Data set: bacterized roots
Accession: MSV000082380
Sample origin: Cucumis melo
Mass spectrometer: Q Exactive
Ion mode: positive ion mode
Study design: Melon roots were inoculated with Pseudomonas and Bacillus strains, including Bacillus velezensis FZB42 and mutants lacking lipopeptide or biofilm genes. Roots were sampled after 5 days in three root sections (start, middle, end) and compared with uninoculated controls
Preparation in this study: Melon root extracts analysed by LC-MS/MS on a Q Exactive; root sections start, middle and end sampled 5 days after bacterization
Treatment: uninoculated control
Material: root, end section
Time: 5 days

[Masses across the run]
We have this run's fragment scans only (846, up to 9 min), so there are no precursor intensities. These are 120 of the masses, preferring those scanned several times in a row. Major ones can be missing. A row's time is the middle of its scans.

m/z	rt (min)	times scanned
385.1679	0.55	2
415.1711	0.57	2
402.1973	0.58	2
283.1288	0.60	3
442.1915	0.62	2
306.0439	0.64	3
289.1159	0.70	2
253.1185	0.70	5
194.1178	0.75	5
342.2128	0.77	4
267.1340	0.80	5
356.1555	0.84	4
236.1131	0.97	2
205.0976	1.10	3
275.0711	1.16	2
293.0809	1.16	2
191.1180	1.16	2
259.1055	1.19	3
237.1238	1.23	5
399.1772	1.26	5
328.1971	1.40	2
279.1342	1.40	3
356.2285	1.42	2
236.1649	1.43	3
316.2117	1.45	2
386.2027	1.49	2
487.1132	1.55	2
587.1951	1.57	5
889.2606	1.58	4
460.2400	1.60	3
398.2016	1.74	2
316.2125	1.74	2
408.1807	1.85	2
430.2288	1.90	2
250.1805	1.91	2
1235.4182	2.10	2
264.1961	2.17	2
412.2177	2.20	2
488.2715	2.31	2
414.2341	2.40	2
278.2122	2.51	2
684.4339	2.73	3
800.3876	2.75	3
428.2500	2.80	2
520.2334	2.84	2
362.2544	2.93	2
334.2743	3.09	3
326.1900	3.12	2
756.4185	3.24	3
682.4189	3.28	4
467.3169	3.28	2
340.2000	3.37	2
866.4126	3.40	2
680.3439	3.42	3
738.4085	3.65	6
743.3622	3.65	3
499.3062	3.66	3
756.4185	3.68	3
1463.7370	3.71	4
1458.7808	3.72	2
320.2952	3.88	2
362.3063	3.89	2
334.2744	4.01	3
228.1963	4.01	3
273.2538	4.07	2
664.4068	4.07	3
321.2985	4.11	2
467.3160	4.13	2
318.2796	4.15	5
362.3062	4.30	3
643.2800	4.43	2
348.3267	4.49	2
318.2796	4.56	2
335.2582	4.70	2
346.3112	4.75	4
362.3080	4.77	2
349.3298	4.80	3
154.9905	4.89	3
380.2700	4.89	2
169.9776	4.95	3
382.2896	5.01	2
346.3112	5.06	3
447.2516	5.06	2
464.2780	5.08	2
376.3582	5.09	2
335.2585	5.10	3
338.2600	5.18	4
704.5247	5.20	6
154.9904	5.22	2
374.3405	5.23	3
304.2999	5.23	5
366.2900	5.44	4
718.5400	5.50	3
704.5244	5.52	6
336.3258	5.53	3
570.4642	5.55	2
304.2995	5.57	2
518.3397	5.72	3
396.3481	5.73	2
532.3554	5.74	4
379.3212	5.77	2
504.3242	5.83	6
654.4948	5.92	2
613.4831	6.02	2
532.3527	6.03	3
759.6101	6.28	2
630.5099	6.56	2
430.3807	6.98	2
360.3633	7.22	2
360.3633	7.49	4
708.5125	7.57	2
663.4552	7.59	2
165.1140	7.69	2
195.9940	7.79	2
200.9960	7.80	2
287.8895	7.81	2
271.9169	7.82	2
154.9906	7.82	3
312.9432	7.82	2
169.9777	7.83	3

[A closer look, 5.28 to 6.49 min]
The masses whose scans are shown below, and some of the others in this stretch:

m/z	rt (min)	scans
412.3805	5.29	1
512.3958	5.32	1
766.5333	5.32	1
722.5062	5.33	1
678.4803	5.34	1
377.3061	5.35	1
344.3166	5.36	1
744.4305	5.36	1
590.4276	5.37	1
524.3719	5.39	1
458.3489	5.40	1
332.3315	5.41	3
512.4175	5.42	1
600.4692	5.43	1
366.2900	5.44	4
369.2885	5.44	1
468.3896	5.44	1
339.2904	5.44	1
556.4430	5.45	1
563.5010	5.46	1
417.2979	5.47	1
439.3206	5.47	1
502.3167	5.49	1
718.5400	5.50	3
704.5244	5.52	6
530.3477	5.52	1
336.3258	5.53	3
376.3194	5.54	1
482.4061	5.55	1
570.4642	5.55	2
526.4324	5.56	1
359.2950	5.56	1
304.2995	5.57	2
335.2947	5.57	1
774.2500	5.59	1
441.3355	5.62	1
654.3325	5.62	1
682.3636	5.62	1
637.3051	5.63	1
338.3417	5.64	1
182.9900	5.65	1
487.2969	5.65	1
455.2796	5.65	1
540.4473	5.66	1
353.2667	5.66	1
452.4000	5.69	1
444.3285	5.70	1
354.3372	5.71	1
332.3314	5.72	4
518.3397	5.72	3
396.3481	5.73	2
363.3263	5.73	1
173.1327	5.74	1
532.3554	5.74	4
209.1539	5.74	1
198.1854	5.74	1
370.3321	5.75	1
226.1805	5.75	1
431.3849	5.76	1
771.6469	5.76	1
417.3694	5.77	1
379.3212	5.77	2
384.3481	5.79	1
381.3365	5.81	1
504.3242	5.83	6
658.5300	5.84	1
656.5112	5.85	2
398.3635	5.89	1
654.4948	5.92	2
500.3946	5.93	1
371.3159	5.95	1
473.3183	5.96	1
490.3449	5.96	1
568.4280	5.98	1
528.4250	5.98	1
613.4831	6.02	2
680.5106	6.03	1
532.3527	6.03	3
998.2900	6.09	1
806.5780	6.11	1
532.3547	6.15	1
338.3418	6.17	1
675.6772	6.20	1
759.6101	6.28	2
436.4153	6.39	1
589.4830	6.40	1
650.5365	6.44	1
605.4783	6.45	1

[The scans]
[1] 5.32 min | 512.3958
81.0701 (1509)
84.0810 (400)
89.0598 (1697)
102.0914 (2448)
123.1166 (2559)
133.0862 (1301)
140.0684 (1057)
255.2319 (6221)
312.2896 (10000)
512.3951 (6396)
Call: Tentative composition C29H54NO6+.
Annotated peaks: m/z 81.0701 C6H9+; m/z 102.0914 C5H12NO+; m/z 123.1166 C9H15+; m/z 255.2319 C16H31O2+; m/z 312.2896 C19H38NO2+; m/z 512.3951 C29H54NO6+ precursor

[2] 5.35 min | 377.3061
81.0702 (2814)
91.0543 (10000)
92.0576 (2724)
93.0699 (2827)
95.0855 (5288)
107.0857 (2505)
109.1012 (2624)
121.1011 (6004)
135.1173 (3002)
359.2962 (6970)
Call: Composition C24H41O3+; not identified further.
Annotated peaks: m/z 81.0702 C6H9+; m/z 91.0543 C7H7+; m/z 93.0699 C7H9+; m/z 95.0855 C7H11+; m/z 107.0857 C8H11+; m/z 109.1012 C8H13+; m/z 121.1011 C9H13+; m/z 135.1173 C10H15+

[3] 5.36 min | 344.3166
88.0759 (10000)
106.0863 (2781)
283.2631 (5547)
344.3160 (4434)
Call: [M+H]+ of C20H41NO3; a weak lead is N,N-bis(2-hydroxyethyl)hexadecanamide, CCCCCCCCCCCCCCCC(=O)N(CCO)CCO or something close to it. Class: Fatty Acyls.
Annotated peaks: m/z 88.0759 C4H10NO+; m/z 106.0863 C4H12NO2+; m/z 283.2631 C18H35O2+; m/z 344.3160 C20H42NO3+ precursor

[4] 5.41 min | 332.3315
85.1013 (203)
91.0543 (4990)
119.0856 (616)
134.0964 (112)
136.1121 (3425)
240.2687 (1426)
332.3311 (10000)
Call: Composition C23H42N+; not identified further. Class: Benzene and substituted derivatives.
Annotated peaks: m/z 85.1013 C6H13+; m/z 91.0543 C7H7+; m/z 119.0856 C9H11+; m/z 136.1121 C9H14N+; m/z 240.2687 C16H34N+; m/z 332.3311 C23H42N+ precursor

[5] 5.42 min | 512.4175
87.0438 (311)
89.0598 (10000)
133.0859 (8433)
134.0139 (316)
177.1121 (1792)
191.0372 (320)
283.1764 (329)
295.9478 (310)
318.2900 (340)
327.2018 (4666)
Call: C26H58NO8+; most likely C26H54O8 as [M+NH4]+. No structure assigned.
Annotated peaks: m/z 89.0598 C4H9O2+; m/z 133.0859 C6H13O3+; m/z 177.1121 C8H17O4+; m/z 327.2018 C14H31O8+

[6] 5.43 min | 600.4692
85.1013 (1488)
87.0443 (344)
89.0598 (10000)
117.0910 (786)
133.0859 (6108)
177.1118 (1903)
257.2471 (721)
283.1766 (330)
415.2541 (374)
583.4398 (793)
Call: Formula C30H62O10, ion [M+NH4]+. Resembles Polidocanol (CCCCCCCCCCCCOCCOCCOCCOCCOCCOCCOCCOCCOCCO) but not peak for peak; possibly an isomer. Chain isomers are possible.
Annotated peaks: m/z 85.1013 C6H13+; m/z 87.0443 C4H7O2+; m/z 89.0598 C4H9O2+; m/z 117.0910 C6H13O2+; m/z 133.0859 C6H13O3+; m/z 177.1118 C8H17O4+; m/z 257.2471 C16H33O2+; m/z 415.2541 C18H39O10+

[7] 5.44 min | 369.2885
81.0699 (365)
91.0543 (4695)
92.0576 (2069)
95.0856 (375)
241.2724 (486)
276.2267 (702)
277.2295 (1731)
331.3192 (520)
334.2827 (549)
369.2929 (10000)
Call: Low-mass fragments fit 95.0856 C7H11+, 91.0543 C7H7+, 81.0699 C6H9+.

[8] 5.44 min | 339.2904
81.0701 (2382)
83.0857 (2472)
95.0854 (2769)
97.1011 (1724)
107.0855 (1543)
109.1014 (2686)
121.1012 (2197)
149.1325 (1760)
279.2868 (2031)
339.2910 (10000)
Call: Composition C21H39O3+; not identified further. Possibly formed in the source.
Annotated peaks: m/z 81.0701 C6H9+; m/z 83.0857 C6H11+; m/z 95.0854 C7H11+; m/z 97.1011 C7H13+; m/z 107.0855 C8H11+; m/z 109.1014 C8H13+; m/z 121.1012 C9H13+; m/z 149.1325 C11H17+; m/z 339.2910 C21H39O3+ precursor

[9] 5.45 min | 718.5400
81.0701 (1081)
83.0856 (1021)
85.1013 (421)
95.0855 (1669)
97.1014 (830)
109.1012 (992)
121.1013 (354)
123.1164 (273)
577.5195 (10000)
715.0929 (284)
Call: PE 34:1, C39H76NO8P, [M+H]+; phosphatidylethanolamine by its class-specific fragments. Sum composition; the individual chains are not resolved.
Annotated peaks: m/z 81.0701 C6H9+; m/z 83.0856 C6H11+; m/z 85.1013 C6H13+; m/z 95.0855 C7H11+; m/z 97.1014 C7H13+; m/z 109.1012 C8H13+; m/z 577.5195 C37H69O4+

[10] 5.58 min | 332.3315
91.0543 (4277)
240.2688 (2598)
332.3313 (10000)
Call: Benzyl-dimethyl-tetradecylammonium, CCCCCCCCCCCCCC[N+](C)(C)Cc1ccccc1 or a close isomer (C23H42N, [M]+).
Annotated peaks: m/z 91.0543 C7H7+; m/z 240.2688 C16H34N+; m/z 332.3313 C23H42N+ precursor

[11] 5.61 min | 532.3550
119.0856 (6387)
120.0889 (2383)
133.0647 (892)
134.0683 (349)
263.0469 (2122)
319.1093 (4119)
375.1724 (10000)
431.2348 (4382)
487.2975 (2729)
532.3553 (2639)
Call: Tentative composition C31H48NO6+. The selected precursor is its M+2 isotope peak.

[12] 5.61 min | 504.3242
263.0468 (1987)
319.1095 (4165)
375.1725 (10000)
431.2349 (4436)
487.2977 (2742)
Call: [M+NH4]+ of C29H43O4P; best candidate, uncertain: CC(C)(C)c1cc2c(c(C(C)(C)C)c1)OP(=O)(O)Oc1c(cc(C(C)(C)C)cc1C(C)(C)C)C2.
Ranked candidates for C29H43O4P [M+NH4]+: CC(C)(C)c1cc2c(c(C(C)(C)C)c1)OP(=O)(O)Oc1c(cc(C(C)(C)C)cc1C(C)(C)C)C2: 63%; something else: 37%
Annotated peaks: m/z 263.0468 C13H12O4P+; m/z 319.1095 C17H20O4P+; m/z 375.1725 C21H28O4P+; m/z 431.2349 C25H36O4P+; m/z 487.2977 C29H44O4P+

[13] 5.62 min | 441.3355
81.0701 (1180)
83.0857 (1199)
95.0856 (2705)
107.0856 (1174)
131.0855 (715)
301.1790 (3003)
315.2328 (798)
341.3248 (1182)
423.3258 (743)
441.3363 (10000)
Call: Tentative composition C29H45O3+. The call may need more than this one scan.
Annotated peaks: m/z 81.0701 C6H9+; m/z 83.0857 C6H11+; m/z 95.0856 C7H11+; m/z 107.0856 C8H11+; m/z 131.0855 C10H11+; m/z 315.2328 C21H31O2+; m/z 423.3258 C29H43O2+; m/z 441.3363 C29H45O3+ precursor

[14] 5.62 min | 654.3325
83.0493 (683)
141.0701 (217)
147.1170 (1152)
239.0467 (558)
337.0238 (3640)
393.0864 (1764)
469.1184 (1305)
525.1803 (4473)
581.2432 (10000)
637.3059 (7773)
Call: [M+NH4]+ of C33H50O8P2; best candidate, uncertain: CC(C)(C)c1ccc(OP2(=O)OCC3(CO2)COP(=O)(Oc2ccc(C(C)(C)C)cc2C(C)(C)C)OC3)c(C(C)(C)C)c1.
Ranked candidates for C33H50O8P2 [M+NH4]+: CC(C)(C)c1ccc(OP2(=O)OCC3(CO2)COP(=O)(Oc2ccc(C(C)(C)C)cc2C(C)(C)C)OC3)c(C(C)(C)C)c1: 66%; something else: 34%
Annotated peaks: m/z 83.0493 C5H7O+; m/z 147.1170 C11H15+; m/z 239.0467 C11H12O4P+; m/z 337.0238 C11H15O8P2+; m/z 393.0864 C15H23O8P2+; m/z 469.1184 C21H27O8P2+; m/z 525.1803 C25H35O8P2+; m/z 581.2432 C29H43O8P2+; m/z 637.3059 C33H51O8P2+

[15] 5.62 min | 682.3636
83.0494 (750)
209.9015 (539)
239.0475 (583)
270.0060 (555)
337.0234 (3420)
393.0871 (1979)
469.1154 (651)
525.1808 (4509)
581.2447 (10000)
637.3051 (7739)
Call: Precursor loses C2H7N to 637.3051. Low-mass fragments fit 83.0494 C5H7O+. Tentative formulas, best first: C35H58NO8P2+ 0.22.

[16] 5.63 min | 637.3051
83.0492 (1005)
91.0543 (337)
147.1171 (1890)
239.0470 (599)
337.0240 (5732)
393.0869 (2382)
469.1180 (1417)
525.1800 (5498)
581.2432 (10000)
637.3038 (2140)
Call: Elutes with scan 14, and the two masses fit one molecule, C33H50O8P2, as [M+NH4]+ there and [M+H]+ here. So this ion is probably C33H51O8P2+.
Annotated peaks: m/z 83.0492 C5H7O+; m/z 147.1171 C11H15+; m/z 239.0470 C11H12O4P+; m/z 337.0240 C11H15O8P2+; m/z 393.0869 C15H23O8P2+; m/z 469.1180 C21H27O8P2+; m/z 525.1800 C25H35O8P2+; m/z 581.2432 C29H43O8P2+; m/z 637.3038 C33H51O8P2+ precursor

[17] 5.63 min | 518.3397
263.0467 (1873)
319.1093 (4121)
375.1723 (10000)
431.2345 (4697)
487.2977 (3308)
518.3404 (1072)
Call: Precursor loses CH5N to 487.2977. Tentative formulas, best first: C30H49NO4P+ 0.35.

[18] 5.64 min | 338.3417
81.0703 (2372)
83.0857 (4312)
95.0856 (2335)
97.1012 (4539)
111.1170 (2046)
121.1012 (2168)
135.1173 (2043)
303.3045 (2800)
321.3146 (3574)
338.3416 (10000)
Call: A weak lead: FA 22:1 amide, C22H43NO, [M+H]+.
Annotated peaks: m/z 81.0703 C6H9+; m/z 83.0857 C6H11+; m/z 95.0856 C7H11+; m/z 97.1012 C7H13+; m/z 111.1170 C8H15+; m/z 121.1012 C9H13+; m/z 135.1173 C10H15+; m/z 303.3045 C22H39+; m/z 321.3146 C22H41O+; m/z 338.3416 C22H44NO+ precursor

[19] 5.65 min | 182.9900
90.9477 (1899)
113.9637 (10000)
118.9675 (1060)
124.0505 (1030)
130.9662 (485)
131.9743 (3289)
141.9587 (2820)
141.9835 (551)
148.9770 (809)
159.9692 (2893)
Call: Reads as inorganic or metal-containing ion.

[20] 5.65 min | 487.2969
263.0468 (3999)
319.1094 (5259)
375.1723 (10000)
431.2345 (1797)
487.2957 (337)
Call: [M+H]+ of C29H43O4P; best candidate, uncertain: CC(C)(C)c1cc2c(c(C(C)(C)C)c1)OP(=O)(O)Oc1c(cc(C(C)(C)C)cc1C(C)(C)C)C2.
Ranked candidates for C29H43O4P [M+H]+: CC(C)(C)c1cc2c(c(C(C)(C)C)c1)OP(=O)(O)Oc1c(cc(C(C)(C)C)cc1C(C)(C)C)C2: 54%; CC(C)(C)c1ccc2c(C(C)(C)C)c1Cc1c(C(C)(C)C)ccc(c1C(C)(C)C)OP(=O)(O)O2: 4%; COP1(=O)Oc2c(cc(C(C)(C)C)cc2C(C)(C)C)-c2cc(C(C)(C)C)cc(C(C)(C)C)c2O1: 4%; CC(C)(C)c1cc2c(c(C(C)(C)C)c1)Cc1c(cc(C(C)(C)C)cc1C(C)(C)C)OP(=O)(O)O2: 4%; something else: 34%
Annotated peaks: m/z 263.0468 C13H12O4P+; m/z 319.1094 C17H20O4P+; m/z 375.1723 C21H28O4P+; m/z 431.2345 C25H36O4P+; m/z 487.2957 C29H44O4P+ precursor

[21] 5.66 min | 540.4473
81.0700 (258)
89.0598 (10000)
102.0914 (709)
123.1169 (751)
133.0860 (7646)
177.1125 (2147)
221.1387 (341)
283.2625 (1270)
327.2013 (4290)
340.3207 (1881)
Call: [M+NH4]+ of C28H58O8; a weak lead is CCCCCCCCCCCCCCOCCOCCOCCOCCOCCOCCOCCO or something close to it.
Annotated peaks: m/z 123.1169 C9H15+; m/z 283.2625 C18H35O2+; m/z 327.2013 C14H31O8+

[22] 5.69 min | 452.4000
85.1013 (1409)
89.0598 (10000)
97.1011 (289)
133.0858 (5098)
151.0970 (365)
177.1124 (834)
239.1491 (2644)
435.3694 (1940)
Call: Low-mass fragments fit 133.0858 C6H13O3+, 89.0598 C4H9O2+, 85.1013 C6H13+.

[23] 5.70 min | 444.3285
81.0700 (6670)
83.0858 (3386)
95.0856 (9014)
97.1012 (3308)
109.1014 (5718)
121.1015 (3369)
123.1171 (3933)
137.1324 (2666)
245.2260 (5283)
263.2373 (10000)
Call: Low-mass fragments fit 137.1324 C10H17+, 123.1171 C9H15+, 121.1015 C9H13+, 109.1014 C8H13+, 97.1012 C7H13+, 95.0856 C7H11+, 83.0858 C6H11+, 81.0700 C6H9+.

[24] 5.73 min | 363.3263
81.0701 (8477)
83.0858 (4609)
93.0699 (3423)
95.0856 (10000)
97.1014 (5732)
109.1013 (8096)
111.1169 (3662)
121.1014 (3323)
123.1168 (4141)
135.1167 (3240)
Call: C24H43O2+; most likely C24H42O2 as [M+H]+. No structure assigned.
Annotated peaks: m/z 81.0701 C6H9+; m/z 83.0858 C6H11+; m/z 93.0699 C7H9+; m/z 95.0856 C7H11+; m/z 97.1014 C7H13+; m/z 109.1013 C8H13+; m/z 111.1169 C8H15+; m/z 121.1014 C9H13+; m/z 123.1168 C9H15+; m/z 135.1167 C10H15+

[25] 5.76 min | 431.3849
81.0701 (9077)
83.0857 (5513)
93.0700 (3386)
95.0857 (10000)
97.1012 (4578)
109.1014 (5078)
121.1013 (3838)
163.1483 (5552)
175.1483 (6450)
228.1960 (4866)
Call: Tentative formulas, best first: C24H51N2O4+ 0.73. Assuming C24H51N2O4+: assigned ions: 228.1960 C13H26NO2+, 175.1483 C13H19+, 163.1483 C12H19+, 121.1013 C9H13+, 109.1014 C8H13+, 97.1012 C7H13+, 95.0857 C7H11+, 93.0700 C7H9+, 83.0857 C6H11+, 81.0701 C6H9+.

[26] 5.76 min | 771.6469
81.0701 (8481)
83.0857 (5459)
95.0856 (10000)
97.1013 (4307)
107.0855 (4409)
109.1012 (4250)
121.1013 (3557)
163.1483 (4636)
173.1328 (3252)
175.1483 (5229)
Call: Low-mass fragments fit 173.1328 C13H17+, 163.1483 C12H19+, 121.1013 C9H13+, 109.1012 C8H13+, 107.0855 C8H11+, 97.1013 C7H13+, 95.0856 C7H11+, 83.0857 C6H11+, 81.0701 C6H9+.

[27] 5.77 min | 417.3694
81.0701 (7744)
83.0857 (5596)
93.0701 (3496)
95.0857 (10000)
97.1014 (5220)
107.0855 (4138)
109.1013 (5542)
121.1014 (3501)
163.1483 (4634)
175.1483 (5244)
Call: Tentative formulas, best first: C23H49N2O4+ 0.73. Assuming C23H49N2O4+: fragments: 175.1483 C13H19+, 163.1483 C12H19+, 121.1014 C9H13+, 109.1013 C8H13+, 107.0855 C8H11+, 97.1014 C7H13+, 95.0857 C7H11+, 93.0701 C7H9+, 83.0857 C6H11+, 81.0701 C6H9+.

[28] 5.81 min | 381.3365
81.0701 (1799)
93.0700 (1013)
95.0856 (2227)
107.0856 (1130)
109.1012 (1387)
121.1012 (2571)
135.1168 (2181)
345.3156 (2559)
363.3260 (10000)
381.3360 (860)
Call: A weak lead: FA 24:1;O2, C24H46O4, [M+H-H2O]+.
Annotated peaks: m/z 81.0701 C6H9+; m/z 93.0700 C7H9+; m/z 95.0856 C7H11+; m/z 107.0856 C8H11+; m/z 109.1012 C8H13+; m/z 121.1012 C9H13+; m/z 135.1168 C10H15+; m/z 345.3156 C24H41O+; m/z 363.3260 C24H43O2+; m/z 381.3360 C24H45O3+ precursor

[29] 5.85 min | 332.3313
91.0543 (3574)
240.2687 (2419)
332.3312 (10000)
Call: Benzyl-dimethyl-tetradecylammonium, CCCCCCCCCCCCCC[N+](C)(C)Cc1ccccc1 or a close isomer (C23H42N, [M]+).
Annotated peaks: m/z 91.0543 C7H7+; m/z 240.2687 C16H34N+; m/z 332.3312 C23H42N+ precursor

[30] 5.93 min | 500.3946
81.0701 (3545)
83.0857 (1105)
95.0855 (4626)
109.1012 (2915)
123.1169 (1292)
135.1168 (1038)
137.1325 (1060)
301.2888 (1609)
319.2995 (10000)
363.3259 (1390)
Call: C28H54NO6+; most likely C28H50O6 as [M+NH4]+. No structure assigned.
Annotated peaks: m/z 81.0701 C6H9+; m/z 83.0857 C6H11+; m/z 95.0855 C7H11+; m/z 109.1012 C8H13+; m/z 123.1169 C9H15+; m/z 135.1168 C10H15+; m/z 137.1325 C10H17+; m/z 319.2995 C22H39O+; m/z 363.3259 C24H43O2+

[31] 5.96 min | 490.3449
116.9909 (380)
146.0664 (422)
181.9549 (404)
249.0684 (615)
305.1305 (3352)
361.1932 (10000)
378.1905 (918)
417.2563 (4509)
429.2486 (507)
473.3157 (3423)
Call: Tentative composition C29H49NO3P+.
Annotated peaks: m/z 249.0684 C13H14O3P+; m/z 305.1305 C17H22O3P+; m/z 361.1932 C21H30O3P+; m/z 417.2563 C25H38O3P+

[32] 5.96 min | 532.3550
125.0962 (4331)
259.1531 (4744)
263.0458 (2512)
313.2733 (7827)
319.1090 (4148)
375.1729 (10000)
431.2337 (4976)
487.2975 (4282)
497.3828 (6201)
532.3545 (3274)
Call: Precursor loses C2H7N to 487.2975. Low-mass fragments fit 125.0962 C8H13O+.

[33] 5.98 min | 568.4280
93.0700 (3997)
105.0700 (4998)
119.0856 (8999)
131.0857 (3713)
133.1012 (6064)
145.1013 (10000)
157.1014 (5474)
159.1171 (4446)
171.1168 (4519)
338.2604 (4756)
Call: Low-mass fragments fit 171.1168 C13H15+, 159.1171 C12H15+, 157.1014 C12H13+, 145.1013 C11H13+, 133.1012 C10H13+, 131.0857 C10H11+, 119.0856 C9H11+, 105.0700 C8H9+, 93.0700 C7H9+. Tentative formulas, best first: C36H59NO2P+ 0.10.

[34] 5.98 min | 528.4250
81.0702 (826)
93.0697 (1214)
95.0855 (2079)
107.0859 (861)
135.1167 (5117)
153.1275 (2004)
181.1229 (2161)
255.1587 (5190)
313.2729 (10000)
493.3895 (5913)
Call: Tentative composition C30H58NO6+.
Annotated peaks: m/z 81.0702 C6H9+; m/z 93.0697 C7H9+; m/z 95.0855 C7H11+; m/z 107.0859 C8H11+; m/z 135.1167 C10H15+; m/z 153.1275 C10H17O+; m/z 181.1229 C11H17O2+; m/z 255.1587 C14H23O4+; m/z 313.2729 C19H37O3+; m/z 493.3895 C30H53O5+

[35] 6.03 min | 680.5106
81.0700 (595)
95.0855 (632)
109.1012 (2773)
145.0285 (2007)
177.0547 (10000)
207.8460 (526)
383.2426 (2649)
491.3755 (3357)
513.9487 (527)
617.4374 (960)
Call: [M+NH4]+ of C39H66O8; a weak lead is COc1cc(C=CC(=O)OCCCCCCCCCCCCCCCCCCCCCCCCCC(=O)OCC(O)CO)ccc1O or something close to it. Class: Cinnamic acids and derivatives.
Annotated peaks: m/z 81.0700 C6H9+; m/z 95.0855 C7H11+; m/z 109.1012 C8H13+; m/z 145.0285 C9H5O2+; m/z 177.0547 C10H9O3+; m/z 383.2426 C21H35O6+

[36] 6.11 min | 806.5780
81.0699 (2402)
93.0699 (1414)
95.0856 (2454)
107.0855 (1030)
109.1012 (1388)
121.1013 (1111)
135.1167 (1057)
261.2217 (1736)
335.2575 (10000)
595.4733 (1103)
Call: Low-mass fragments fit 135.1167 C10H15+, 121.1013 C9H13+, 109.1012 C8H13+, 107.0855 C8H11+, 95.0856 C7H11+, 93.0699 C7H9+, 81.0699 C6H9+.

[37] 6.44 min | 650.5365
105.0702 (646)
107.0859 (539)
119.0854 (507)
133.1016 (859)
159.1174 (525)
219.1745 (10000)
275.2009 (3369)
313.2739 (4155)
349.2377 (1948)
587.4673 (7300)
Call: Tentative composition C39H72NO6+.
Annotated peaks: m/z 105.0702 C8H9+; m/z 107.0859 C8H11+; m/z 119.0854 C9H11+; m/z 133.1016 C10H13+; m/z 159.1174 C12H15+; m/z 219.1745 C15H23O+; m/z 275.2009 C18H27O2+; m/z 313.2739 C19H37O3+; m/z 349.2377 C21H33O4+; m/z 587.4673 C37H63O5+

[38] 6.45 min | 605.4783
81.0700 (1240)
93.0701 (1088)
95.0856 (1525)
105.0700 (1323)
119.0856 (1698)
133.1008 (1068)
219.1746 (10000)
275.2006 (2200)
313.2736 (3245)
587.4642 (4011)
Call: Tentative composition C37H65O6+.
Annotated peaks: m/z 81.0700 C6H9+; m/z 93.0701 C7H9+; m/z 95.0856 C7H11+; m/z 105.0700 C8H9+; m/z 119.0856 C9H11+; m/z 133.1008 C10H13+; m/z 219.1746 C15H23O+; m/z 275.2006 C18H27O2+; m/z 313.2736 C19H37O3+

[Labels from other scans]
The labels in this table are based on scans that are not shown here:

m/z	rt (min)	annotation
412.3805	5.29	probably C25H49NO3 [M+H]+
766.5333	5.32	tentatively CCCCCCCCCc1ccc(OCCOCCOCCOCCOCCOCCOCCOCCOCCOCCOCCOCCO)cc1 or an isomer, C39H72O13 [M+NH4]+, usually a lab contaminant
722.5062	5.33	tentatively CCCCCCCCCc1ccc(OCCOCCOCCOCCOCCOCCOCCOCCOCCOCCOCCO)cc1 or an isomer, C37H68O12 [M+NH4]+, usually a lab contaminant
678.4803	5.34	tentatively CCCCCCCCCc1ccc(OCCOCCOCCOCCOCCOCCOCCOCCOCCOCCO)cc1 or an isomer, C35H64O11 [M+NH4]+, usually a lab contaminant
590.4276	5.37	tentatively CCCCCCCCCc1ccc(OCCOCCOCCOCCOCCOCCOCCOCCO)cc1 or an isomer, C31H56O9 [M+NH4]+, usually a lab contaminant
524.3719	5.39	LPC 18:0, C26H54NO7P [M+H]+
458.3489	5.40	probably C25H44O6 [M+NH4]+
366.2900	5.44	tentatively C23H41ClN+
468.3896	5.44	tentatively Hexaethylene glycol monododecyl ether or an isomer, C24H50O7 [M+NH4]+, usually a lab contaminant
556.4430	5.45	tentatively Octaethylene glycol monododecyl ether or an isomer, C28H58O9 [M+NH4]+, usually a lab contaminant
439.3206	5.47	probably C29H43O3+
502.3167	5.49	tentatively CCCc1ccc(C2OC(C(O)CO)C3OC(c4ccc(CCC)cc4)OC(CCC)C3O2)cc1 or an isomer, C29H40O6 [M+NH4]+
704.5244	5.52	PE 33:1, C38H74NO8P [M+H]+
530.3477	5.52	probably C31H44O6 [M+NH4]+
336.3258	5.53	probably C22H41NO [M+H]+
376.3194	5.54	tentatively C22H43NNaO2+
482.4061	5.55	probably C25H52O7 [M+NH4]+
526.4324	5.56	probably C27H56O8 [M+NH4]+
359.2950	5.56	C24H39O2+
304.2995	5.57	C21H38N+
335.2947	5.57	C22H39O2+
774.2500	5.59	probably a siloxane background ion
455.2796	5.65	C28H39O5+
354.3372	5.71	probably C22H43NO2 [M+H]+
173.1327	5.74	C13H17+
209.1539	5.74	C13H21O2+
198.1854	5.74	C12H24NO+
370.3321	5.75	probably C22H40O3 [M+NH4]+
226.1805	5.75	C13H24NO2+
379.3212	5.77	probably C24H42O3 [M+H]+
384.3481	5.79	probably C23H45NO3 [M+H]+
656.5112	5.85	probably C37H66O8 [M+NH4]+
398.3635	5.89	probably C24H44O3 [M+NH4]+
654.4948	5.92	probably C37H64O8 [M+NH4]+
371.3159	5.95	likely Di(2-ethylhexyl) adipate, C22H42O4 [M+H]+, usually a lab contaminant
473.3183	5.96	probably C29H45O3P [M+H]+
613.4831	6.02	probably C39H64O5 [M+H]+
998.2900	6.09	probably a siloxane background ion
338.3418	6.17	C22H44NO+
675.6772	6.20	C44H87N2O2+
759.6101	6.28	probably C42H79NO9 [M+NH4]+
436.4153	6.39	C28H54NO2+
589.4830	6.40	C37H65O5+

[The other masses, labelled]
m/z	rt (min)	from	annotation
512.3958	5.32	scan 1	tentatively C29H54NO6+
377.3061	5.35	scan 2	C24H41O3+
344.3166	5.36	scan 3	tentatively N,N-bis(2-hydroxyethyl)hexadecanamide or an isomer, C20H41NO3 [M+H]+, usually a lab contaminant
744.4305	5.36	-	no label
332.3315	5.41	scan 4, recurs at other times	C23H42N+ (perhaps background, or a peak's tail)
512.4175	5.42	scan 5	probably C26H54O8 [M+NH4]+
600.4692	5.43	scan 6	tentatively Polidocanol or an isomer, C30H62O10 [M+NH4]+, usually a lab contaminant
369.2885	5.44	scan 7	no label
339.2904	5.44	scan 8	C21H39O3+
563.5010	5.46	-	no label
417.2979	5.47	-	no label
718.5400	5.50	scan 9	PE 34:1, C39H76NO8P [M+H]+
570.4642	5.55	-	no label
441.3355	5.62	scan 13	tentatively C29H45O3+
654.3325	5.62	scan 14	tentatively CC(C)(C)c1ccc(OP2(=O)OCC3(CO2)COP(=O)(Oc2ccc(C(C)(C)C)cc2C(C)(C)C)OC3)c(C(C)(C)C)c1, C33H50O8P2 [M+NH4]+, usually a lab contaminant
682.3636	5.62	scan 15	no label
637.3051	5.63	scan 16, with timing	probably [M+H]+ of the molecule that gives 654.3325 (C33H50O8P2), usually a lab contaminant
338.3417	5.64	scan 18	tentatively FA 22:1 amide, C22H43NO [M+H]+, usually a lab contaminant
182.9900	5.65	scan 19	probably an inorganic or metal-containing ion
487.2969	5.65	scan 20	tentatively CC(C)(C)c1cc2c(c(C(C)(C)C)c1)OP(=O)(O)Oc1c(cc(C(C)(C)C)cc1C(C)(C)C)C2, C29H43O4P [M+H]+, usually a lab contaminant
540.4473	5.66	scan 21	tentatively CCCCCCCCCCCCCCOCCOCCOCCOCCOCCOCCOCCO or an isomer, C28H58O8 [M+NH4]+, usually a lab contaminant
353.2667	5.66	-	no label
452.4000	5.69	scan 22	no label
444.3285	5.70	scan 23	no label
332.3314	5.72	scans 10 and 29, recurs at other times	Benzyl-dimethyl-tetradecylammonium or an isomer, C23H42N [M]+, usually a lab contaminant (perhaps background, or a peak's tail)
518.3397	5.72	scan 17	no label
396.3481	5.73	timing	probably [M+NH4]+ of the molecule that gives 379.3212 (C24H42O3)
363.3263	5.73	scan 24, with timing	probably [M+H-2H2O]+ of the molecule that gives 381.3365 (tentatively FA 24:1;O2)
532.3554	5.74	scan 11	perhaps an isotope peak of C31H48NO6+
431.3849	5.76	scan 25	no label
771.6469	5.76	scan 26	no label
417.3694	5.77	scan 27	no label
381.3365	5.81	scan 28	tentatively FA 24:1;O2, C24H46O4 [M+H-H2O]+
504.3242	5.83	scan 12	tentatively CC(C)(C)c1cc2c(c(C(C)(C)C)c1)OP(=O)(O)Oc1c(cc(C(C)(C)C)cc1C(C)(C)C)C2, C29H43O4P [M+NH4]+, usually a lab contaminant
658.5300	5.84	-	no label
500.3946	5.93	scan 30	probably C28H50O6 [M+NH4]+
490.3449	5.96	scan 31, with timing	probably [M+NH4]+ of the molecule that gives 473.3183 (C29H45O3P)
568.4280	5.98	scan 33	no label
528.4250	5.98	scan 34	tentatively C30H58NO6+
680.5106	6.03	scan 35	tentatively COc1cc(C=CC(=O)OCCCCCCCCCCCCCCCCCCCCCCCCCC(=O)OCC(O)CO)ccc1O or an isomer, C39H66O8 [M+NH4]+
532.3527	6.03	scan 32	no label
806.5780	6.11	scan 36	no label
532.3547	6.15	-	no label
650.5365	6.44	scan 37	tentatively C39H72NO6+
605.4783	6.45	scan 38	tentatively C37H65O6+

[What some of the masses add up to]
- At 5.62 min, 2 masses probably come from one molecule, tentatively CC(C)(C)c1ccc(OP2(=O)OCC3(CO2)COP(=O)(Oc2ccc(C(C)(C)C)cc2C(C)(C)C)OC3)c(C(C)(C)C)c1 (C33H50O8P2), usually a lab contaminant: 654.3325 [M+NH4]+ and 637.3051 [M+H]+.
- At 5.77 min, 2 masses probably come from one molecule, C24H42O3: 379.3212 [M+H]+ and 396.3481 [M+NH4]+.
- At 5.81 min, 2 masses probably come from one molecule, tentatively FA 24:1;O2 (C24H46O4): 381.3365 [M+H-H2O]+ and 363.3263 [M+H-2H2O]+.
- At 5.96 min, 2 masses probably come from one molecule, C29H45O3P: 473.3183 [M+H]+ and 490.3449 [M+NH4]+.